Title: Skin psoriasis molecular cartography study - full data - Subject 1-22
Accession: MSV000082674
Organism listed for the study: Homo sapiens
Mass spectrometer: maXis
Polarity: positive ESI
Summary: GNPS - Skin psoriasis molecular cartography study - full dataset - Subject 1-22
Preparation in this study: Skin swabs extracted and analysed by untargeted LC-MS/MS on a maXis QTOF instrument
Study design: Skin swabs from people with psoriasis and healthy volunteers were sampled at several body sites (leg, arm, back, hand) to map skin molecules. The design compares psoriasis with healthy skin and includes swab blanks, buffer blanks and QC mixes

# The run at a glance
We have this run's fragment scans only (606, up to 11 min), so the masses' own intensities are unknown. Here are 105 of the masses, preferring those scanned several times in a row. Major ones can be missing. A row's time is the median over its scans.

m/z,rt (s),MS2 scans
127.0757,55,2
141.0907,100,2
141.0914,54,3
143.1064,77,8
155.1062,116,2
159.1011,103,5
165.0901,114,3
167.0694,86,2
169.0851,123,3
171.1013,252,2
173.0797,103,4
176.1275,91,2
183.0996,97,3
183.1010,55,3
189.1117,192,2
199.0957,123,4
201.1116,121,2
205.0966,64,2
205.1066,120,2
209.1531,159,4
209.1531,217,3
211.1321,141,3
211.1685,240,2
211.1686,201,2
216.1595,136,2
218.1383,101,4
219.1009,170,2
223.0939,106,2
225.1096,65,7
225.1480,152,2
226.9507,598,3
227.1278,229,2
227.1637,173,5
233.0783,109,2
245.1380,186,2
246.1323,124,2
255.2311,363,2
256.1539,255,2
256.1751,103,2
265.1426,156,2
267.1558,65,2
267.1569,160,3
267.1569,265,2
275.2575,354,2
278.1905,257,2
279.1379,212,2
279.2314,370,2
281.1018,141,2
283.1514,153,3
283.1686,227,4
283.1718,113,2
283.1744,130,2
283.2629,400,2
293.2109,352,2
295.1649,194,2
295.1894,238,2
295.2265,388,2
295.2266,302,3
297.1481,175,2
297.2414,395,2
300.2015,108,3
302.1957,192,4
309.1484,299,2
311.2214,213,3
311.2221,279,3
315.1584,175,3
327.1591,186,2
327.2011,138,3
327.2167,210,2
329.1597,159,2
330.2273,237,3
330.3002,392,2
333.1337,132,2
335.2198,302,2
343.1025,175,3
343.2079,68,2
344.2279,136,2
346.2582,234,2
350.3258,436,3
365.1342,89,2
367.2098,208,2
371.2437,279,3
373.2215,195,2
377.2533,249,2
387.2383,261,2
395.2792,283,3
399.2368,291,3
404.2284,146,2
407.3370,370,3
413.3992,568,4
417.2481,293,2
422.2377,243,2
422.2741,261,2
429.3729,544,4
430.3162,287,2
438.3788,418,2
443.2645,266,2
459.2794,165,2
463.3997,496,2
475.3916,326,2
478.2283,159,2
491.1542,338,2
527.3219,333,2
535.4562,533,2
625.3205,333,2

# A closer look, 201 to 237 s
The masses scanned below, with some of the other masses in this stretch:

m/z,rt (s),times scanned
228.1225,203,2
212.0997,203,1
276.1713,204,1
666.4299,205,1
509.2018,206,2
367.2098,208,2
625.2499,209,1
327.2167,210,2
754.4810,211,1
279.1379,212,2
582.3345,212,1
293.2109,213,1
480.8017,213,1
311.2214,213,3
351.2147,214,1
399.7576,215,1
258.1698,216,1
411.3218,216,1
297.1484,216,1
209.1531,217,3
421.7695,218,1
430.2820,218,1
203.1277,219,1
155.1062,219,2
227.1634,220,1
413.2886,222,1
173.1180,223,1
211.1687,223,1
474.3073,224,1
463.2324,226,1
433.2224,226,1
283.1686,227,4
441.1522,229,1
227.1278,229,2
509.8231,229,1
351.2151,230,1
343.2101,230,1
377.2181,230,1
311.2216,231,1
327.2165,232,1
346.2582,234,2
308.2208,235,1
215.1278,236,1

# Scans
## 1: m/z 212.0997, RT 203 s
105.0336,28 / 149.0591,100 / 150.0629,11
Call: [M+H]+ of C11H14O4, probably 2-(2-Hydroxyethoxy)ethyl benzoate, O=C(OCCOCCO)c1ccccc1. (p = 0.77) Likely class: Benzene and substituted derivatives. The selected precursor is its M+1 isotope peak.

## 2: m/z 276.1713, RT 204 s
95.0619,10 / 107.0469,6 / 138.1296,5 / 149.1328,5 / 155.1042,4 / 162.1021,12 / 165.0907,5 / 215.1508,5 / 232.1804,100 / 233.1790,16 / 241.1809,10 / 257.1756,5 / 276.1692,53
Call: Ion formula C15H22N3O2+; adduct and structure open. A better scan would help confirm this. (p = 0.91).
Peaks:
  m/z 276.1692 precursor
  m/z 232.1804 C14H22N3+ (CO2 lost)
  m/z 165.0907 C10H13O2+
  m/z 162.1021 C9H12N3+
  m/z 149.1328 C11H17+
Chance of each structure for C15H21N3O2 [M+H]+:
  CCCCCc1cccn1C(Cc1cnc[nH]1)C(=O)O (in silico), p=10%
  none of these, p=90%

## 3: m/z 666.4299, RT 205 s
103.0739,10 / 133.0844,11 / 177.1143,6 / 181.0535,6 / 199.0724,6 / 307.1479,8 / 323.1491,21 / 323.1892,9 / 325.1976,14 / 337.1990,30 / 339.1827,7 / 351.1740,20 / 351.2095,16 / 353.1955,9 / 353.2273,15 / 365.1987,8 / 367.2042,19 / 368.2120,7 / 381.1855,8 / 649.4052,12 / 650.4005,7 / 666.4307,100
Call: Ion formula probably C29H64NO15+. A better scan would help confirm this.

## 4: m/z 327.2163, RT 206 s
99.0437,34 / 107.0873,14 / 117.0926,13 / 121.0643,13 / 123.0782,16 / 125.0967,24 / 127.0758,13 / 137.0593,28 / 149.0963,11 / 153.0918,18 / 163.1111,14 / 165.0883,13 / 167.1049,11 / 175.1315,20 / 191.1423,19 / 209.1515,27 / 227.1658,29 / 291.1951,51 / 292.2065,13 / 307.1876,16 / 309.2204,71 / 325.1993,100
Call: Ion formula probably C18H31O5+.

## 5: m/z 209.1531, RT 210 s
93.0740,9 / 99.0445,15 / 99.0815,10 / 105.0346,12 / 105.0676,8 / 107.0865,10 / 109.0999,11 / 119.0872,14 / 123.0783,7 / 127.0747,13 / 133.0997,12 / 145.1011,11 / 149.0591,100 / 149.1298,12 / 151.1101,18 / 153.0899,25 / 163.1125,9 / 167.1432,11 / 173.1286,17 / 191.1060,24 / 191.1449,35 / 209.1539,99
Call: Ion formula C13H21O2+; adduct and structure open.

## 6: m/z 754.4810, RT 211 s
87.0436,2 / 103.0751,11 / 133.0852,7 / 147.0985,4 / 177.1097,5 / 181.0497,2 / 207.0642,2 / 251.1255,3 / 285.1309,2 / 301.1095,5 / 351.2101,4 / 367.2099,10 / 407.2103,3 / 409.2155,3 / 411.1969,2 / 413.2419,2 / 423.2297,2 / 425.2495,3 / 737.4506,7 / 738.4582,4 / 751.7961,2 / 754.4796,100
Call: Ion formula probably C33H72NO17+. (p = 0.75).
Peaks:
  m/z 754.4796 precursor
  m/z 737.4506 C33H69O17+ (NH3 lost)
  m/z 413.2419 C21H35NO7+•
  m/z 409.2155 C29H29O2+
  m/z 407.2103 C25H29NO4+•
  m/z 367.2099 C20H31O6+
  m/z 351.2101 C27H27+
  m/z 301.1095 C20H15NO2+•
  m/z 285.1309 C14H21O6+
  m/z 207.0642 C11H11O4+
  m/z 181.0497 C9H9O4+
  m/z 133.0852 C6H13O3+
  m/z 103.0751 C5H11O2+
  m/z 87.0436 C4H7O2+

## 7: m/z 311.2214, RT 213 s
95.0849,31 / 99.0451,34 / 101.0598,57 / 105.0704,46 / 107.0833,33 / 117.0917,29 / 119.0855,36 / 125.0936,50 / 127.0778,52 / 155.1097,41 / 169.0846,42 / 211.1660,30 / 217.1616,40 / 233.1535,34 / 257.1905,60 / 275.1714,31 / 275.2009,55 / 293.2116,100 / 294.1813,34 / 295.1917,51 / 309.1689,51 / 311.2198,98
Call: Ion formula C18H31O4+; adduct and structure open.

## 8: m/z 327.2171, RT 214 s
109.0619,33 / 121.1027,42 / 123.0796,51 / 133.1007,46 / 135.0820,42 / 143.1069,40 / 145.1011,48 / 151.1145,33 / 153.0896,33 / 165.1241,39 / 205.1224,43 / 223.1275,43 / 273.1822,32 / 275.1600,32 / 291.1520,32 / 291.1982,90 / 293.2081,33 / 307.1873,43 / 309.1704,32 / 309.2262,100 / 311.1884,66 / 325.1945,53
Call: Ion formula C18H31O5+; adduct and structure open. A better scan would help confirm this.

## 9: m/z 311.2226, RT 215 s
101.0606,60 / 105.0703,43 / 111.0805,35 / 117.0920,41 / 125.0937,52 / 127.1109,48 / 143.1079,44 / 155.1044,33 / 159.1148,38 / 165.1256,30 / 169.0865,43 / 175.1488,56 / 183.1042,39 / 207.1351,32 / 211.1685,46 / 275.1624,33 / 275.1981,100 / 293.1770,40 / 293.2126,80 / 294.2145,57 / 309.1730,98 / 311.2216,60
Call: Ion C18H31O4+, likely [M+H]+ of C18H30O4; structure open.

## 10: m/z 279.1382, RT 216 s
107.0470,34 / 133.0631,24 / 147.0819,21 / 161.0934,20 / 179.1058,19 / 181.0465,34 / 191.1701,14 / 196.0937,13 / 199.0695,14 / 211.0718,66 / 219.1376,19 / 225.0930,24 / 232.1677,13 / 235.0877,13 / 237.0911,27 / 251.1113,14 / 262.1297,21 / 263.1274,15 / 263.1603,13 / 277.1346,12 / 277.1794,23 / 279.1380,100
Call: Ion formula probably C19H19O2+. A better scan would help confirm this.

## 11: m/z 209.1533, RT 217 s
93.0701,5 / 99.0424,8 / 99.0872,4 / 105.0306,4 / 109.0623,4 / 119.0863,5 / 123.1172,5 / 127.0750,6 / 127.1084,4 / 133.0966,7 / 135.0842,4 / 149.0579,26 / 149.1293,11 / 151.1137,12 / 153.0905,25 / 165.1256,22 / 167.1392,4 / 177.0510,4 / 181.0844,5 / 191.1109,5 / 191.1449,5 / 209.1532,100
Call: Ion formula C13H21O2+; adduct and structure open.

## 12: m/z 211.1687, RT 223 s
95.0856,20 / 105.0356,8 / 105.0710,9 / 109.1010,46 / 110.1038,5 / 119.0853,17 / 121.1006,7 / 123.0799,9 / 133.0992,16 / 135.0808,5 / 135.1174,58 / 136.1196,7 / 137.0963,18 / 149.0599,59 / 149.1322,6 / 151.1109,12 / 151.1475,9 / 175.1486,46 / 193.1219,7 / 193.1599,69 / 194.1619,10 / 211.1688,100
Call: Ion C13H23O2+, likely [M+H]+ of C13H22O2; structure open. (p = 0.81).
Peaks:
  m/z 211.1688 precursor
  m/z 193.1599 C13H21O+ (H2O lost)
  m/z 175.1486 C13H19+ (2 H2O lost)
  m/z 151.1475 C11H19+ (C2H4O2 lost)
  m/z 151.1109 C10H15O+ (C3H8O lost)
  m/z 149.1322 C11H17+ (C2H6O2 lost)
  m/z 137.0963 C9H13O+ (C4H10O lost)
  m/z 135.1174 C10H15+ (C3H8O2 lost)
  m/z 123.0799 C8H11O+ (C5H12O lost)
  m/z 121.1006 C9H13+ (C4H10O2 lost)
  m/z 109.1010 C8H13+
  m/z 105.0710 C8H9+
  m/z 95.0856 C7H11+

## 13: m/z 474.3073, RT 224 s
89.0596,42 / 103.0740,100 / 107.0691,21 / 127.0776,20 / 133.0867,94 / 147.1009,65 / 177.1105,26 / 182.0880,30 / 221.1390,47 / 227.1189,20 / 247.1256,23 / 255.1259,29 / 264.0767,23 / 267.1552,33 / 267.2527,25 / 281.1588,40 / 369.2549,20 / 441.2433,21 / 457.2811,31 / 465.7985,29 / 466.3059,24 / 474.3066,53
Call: Neutral losses: NH3 to 457.2811. Small ions: 107.0691 C4H11O3+, 89.0596 C4H9O2+. Commonly read as 89.0596 (polyethylene glycol unit), though other structures fit.

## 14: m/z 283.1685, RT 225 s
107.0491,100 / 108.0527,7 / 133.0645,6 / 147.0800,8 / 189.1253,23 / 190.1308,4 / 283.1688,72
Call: Ion C19H23O2+, likely [M+H]+ of C19H22O2; structure open. A better scan would help confirm this. (p = 0.74).
Peaks:
  m/z 283.1688 precursor
  m/z 147.0800 C10H11O+
  m/z 133.0645 C9H9O+
  m/z 107.0491 C7H7O+

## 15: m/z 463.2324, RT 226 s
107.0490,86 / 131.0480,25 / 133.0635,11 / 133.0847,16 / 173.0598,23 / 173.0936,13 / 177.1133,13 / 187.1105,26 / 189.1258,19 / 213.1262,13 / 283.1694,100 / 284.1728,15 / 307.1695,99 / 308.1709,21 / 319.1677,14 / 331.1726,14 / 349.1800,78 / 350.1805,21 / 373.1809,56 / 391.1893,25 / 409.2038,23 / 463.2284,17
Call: Ion C25H35O8+, likely [M+H]+ of C25H34O8; structure open. (p = 0.97).
Peaks:
  m/z 463.2284 precursor
  m/z 391.1893 C25H27O4+
  m/z 373.1809 C25H25O3+
  m/z 349.1800 C23H25O3+
  m/z 331.1726 C16H27O7+
  m/z 319.1677 C22H23O2+
  m/z 283.1694 C19H23O2+
  m/z 213.1262 C15H17O+
  m/z 189.1258 C13H17O+
  m/z 187.1105 C13H15O+
  m/z 173.0598 C11H9O2+
  m/z 133.0847 C6H13O3+
  m/z 133.0635 C9H9O+
  m/z 131.0480 C9H7O+
  m/z 107.0490 C7H7O+
Chance of each structure for C25H34O8 [M+H]+:
  OCC1OC(OC(CCCCc2ccc(O)cc2)CCc2ccc(O)cc2)C(O)C(O)C1O, p=10%
  none of these, p=90%

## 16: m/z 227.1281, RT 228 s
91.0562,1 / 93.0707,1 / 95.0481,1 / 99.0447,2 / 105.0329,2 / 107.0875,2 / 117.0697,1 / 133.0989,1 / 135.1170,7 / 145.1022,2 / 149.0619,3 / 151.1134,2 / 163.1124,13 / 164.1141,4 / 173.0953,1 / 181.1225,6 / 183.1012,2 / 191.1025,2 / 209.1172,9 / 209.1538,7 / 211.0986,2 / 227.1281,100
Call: Ion C12H19O4+, likely [M+H]+ of C12H18O4; structure open. (p = 0.87).
Peaks:
  m/z 227.1281 precursor
  m/z 209.1172 C12H17O3+ (H2O lost)
  m/z 183.1012 C10H15O3+ (C2H4O lost)
  m/z 181.1225 C11H17O2+ (CH2O2 lost)
  m/z 173.0953 C12H13O+ (3 H2O lost)
  m/z 163.1124 C11H15O+ (CH2O2 + H2O lost)
  m/z 145.1022 C11H13+
  m/z 135.1170 C10H15+ (C2H4O4 lost)
  m/z 117.0697 C9H9+
  m/z 105.0329 C7H5O+
  m/z 99.0447 C5H7O2+
  m/z 95.0481 C6H7O+
  m/z 93.0707 C7H9+

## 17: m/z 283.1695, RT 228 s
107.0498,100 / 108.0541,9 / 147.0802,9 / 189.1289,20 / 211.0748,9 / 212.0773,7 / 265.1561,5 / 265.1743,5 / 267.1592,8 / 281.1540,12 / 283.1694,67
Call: Ion formula probably C19H23O2+. (p = 0.67).
Peaks:
  m/z 283.1694 precursor
  m/z 211.0748 C14H11O2+ (C5H12 lost)
  m/z 147.0802 C10H11O+
  m/z 107.0498 C7H7O+
Chance of each structure for C19H22O2 [M+H]+:
  4-[1-(4-hydroxyphenyl)cycloheptyl]phenol, Oc1ccc(C2(c3ccc(O)cc3)CCCCCC2)cc1, p=7%
  4-[2-butyl-1-(4-hydroxyphenyl)cyclopropyl]phenol, CCCCC1CC1(c1ccc(O)cc1)c1ccc(O)cc1, p=3%
  none of these, p=90%

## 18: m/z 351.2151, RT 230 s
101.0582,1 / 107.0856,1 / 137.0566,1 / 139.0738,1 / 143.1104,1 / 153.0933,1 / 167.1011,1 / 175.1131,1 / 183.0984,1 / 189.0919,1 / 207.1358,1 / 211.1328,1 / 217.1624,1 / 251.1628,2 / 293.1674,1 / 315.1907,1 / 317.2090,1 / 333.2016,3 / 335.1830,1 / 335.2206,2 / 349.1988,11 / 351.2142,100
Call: Ion formula C20H31O5+; adduct and structure open. A better scan would help confirm this.

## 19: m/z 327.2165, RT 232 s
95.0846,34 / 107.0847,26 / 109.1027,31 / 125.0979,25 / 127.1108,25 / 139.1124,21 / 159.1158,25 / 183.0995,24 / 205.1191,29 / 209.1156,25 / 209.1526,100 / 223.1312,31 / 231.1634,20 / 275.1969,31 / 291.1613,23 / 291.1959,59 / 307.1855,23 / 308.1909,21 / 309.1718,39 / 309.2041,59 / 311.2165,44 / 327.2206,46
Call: Ion formula C18H31O5+; adduct and structure open.

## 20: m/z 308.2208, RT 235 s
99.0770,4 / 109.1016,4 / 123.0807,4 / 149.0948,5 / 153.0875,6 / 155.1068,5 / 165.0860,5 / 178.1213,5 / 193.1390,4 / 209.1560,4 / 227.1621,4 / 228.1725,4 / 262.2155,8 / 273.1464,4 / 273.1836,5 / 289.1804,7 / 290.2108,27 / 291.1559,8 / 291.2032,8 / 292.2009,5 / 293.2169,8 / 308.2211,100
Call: Ion formula probably C18H30NO3+.

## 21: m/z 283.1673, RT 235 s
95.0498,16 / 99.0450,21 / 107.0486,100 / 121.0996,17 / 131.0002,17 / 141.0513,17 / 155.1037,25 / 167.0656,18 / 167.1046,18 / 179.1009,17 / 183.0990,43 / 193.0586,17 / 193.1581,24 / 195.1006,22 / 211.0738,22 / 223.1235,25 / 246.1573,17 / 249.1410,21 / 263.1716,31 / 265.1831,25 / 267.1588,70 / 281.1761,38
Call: Ion formula probably C19H23O2+. A better scan would help confirm this. Some main peaks are unassigned, so the spectrum may be mixed.

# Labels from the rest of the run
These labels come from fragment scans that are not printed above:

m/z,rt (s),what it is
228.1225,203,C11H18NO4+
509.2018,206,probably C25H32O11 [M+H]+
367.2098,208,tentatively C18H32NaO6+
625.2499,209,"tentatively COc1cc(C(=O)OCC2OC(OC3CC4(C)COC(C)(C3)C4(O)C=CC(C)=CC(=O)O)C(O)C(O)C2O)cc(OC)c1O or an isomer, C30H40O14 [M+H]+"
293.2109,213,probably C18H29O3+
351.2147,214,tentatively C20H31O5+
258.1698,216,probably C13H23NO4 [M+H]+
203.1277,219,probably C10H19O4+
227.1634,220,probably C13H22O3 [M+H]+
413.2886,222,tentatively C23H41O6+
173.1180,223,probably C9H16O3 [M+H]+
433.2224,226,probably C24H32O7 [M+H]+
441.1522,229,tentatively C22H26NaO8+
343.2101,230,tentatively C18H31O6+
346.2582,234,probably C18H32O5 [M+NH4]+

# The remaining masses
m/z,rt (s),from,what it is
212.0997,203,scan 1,perhaps an isotope peak of C11H15O4+
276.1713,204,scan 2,probably C15H22N3O2+
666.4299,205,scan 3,tentatively C29H64NO15+
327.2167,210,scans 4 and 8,tentatively C18H31O5+
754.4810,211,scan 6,tentatively C33H72NO17+
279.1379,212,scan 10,tentatively C19H19O2+
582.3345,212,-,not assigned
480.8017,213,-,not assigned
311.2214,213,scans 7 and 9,probably C18H30O4 [M+H]+
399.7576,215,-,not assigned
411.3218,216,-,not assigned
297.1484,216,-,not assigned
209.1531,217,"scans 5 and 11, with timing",probably [M+H-H2O]+ of the molecule that gives 227.1634 (C13H22O3)
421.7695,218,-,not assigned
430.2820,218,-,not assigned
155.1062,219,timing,probably [M+H-H2O]+ of the molecule that gives 173.1180 (C9H16O3)
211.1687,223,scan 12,probably C13H22O2 [M+H]+
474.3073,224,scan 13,not assigned
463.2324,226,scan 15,probably C25H34O8 [M+H]+
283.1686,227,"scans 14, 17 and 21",probably C19H22O2 [M+H]+
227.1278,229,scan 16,probably C12H18O4 [M+H]+
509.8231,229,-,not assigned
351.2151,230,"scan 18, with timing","probably C20H31O5+, though it may just be [M+Na]+ of the molecule that gives 346.2582 (C18H32O5)"
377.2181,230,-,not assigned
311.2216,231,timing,probably [M+H-H2O]+ of the molecule that gives 346.2582 (C18H32O5)
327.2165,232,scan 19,probably C18H31O5+
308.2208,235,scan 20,tentatively C18H30NO3+
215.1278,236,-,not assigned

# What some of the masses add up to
- At 220 s, 2 masses probably come from one molecule, C13H22O3: 227.1634 [M+H]+ and 209.1531 [M+H-H2O]+.
- At 223 s, 2 masses probably come from one molecule, C9H16O3: 173.1180 [M+H]+ and 155.1062 [M+H-H2O]+.
- At 234 s, 2 masses probably come from one molecule, C18H32O5: 346.2582 [M+NH4]+ and 311.2216 [M+H-H2O]+.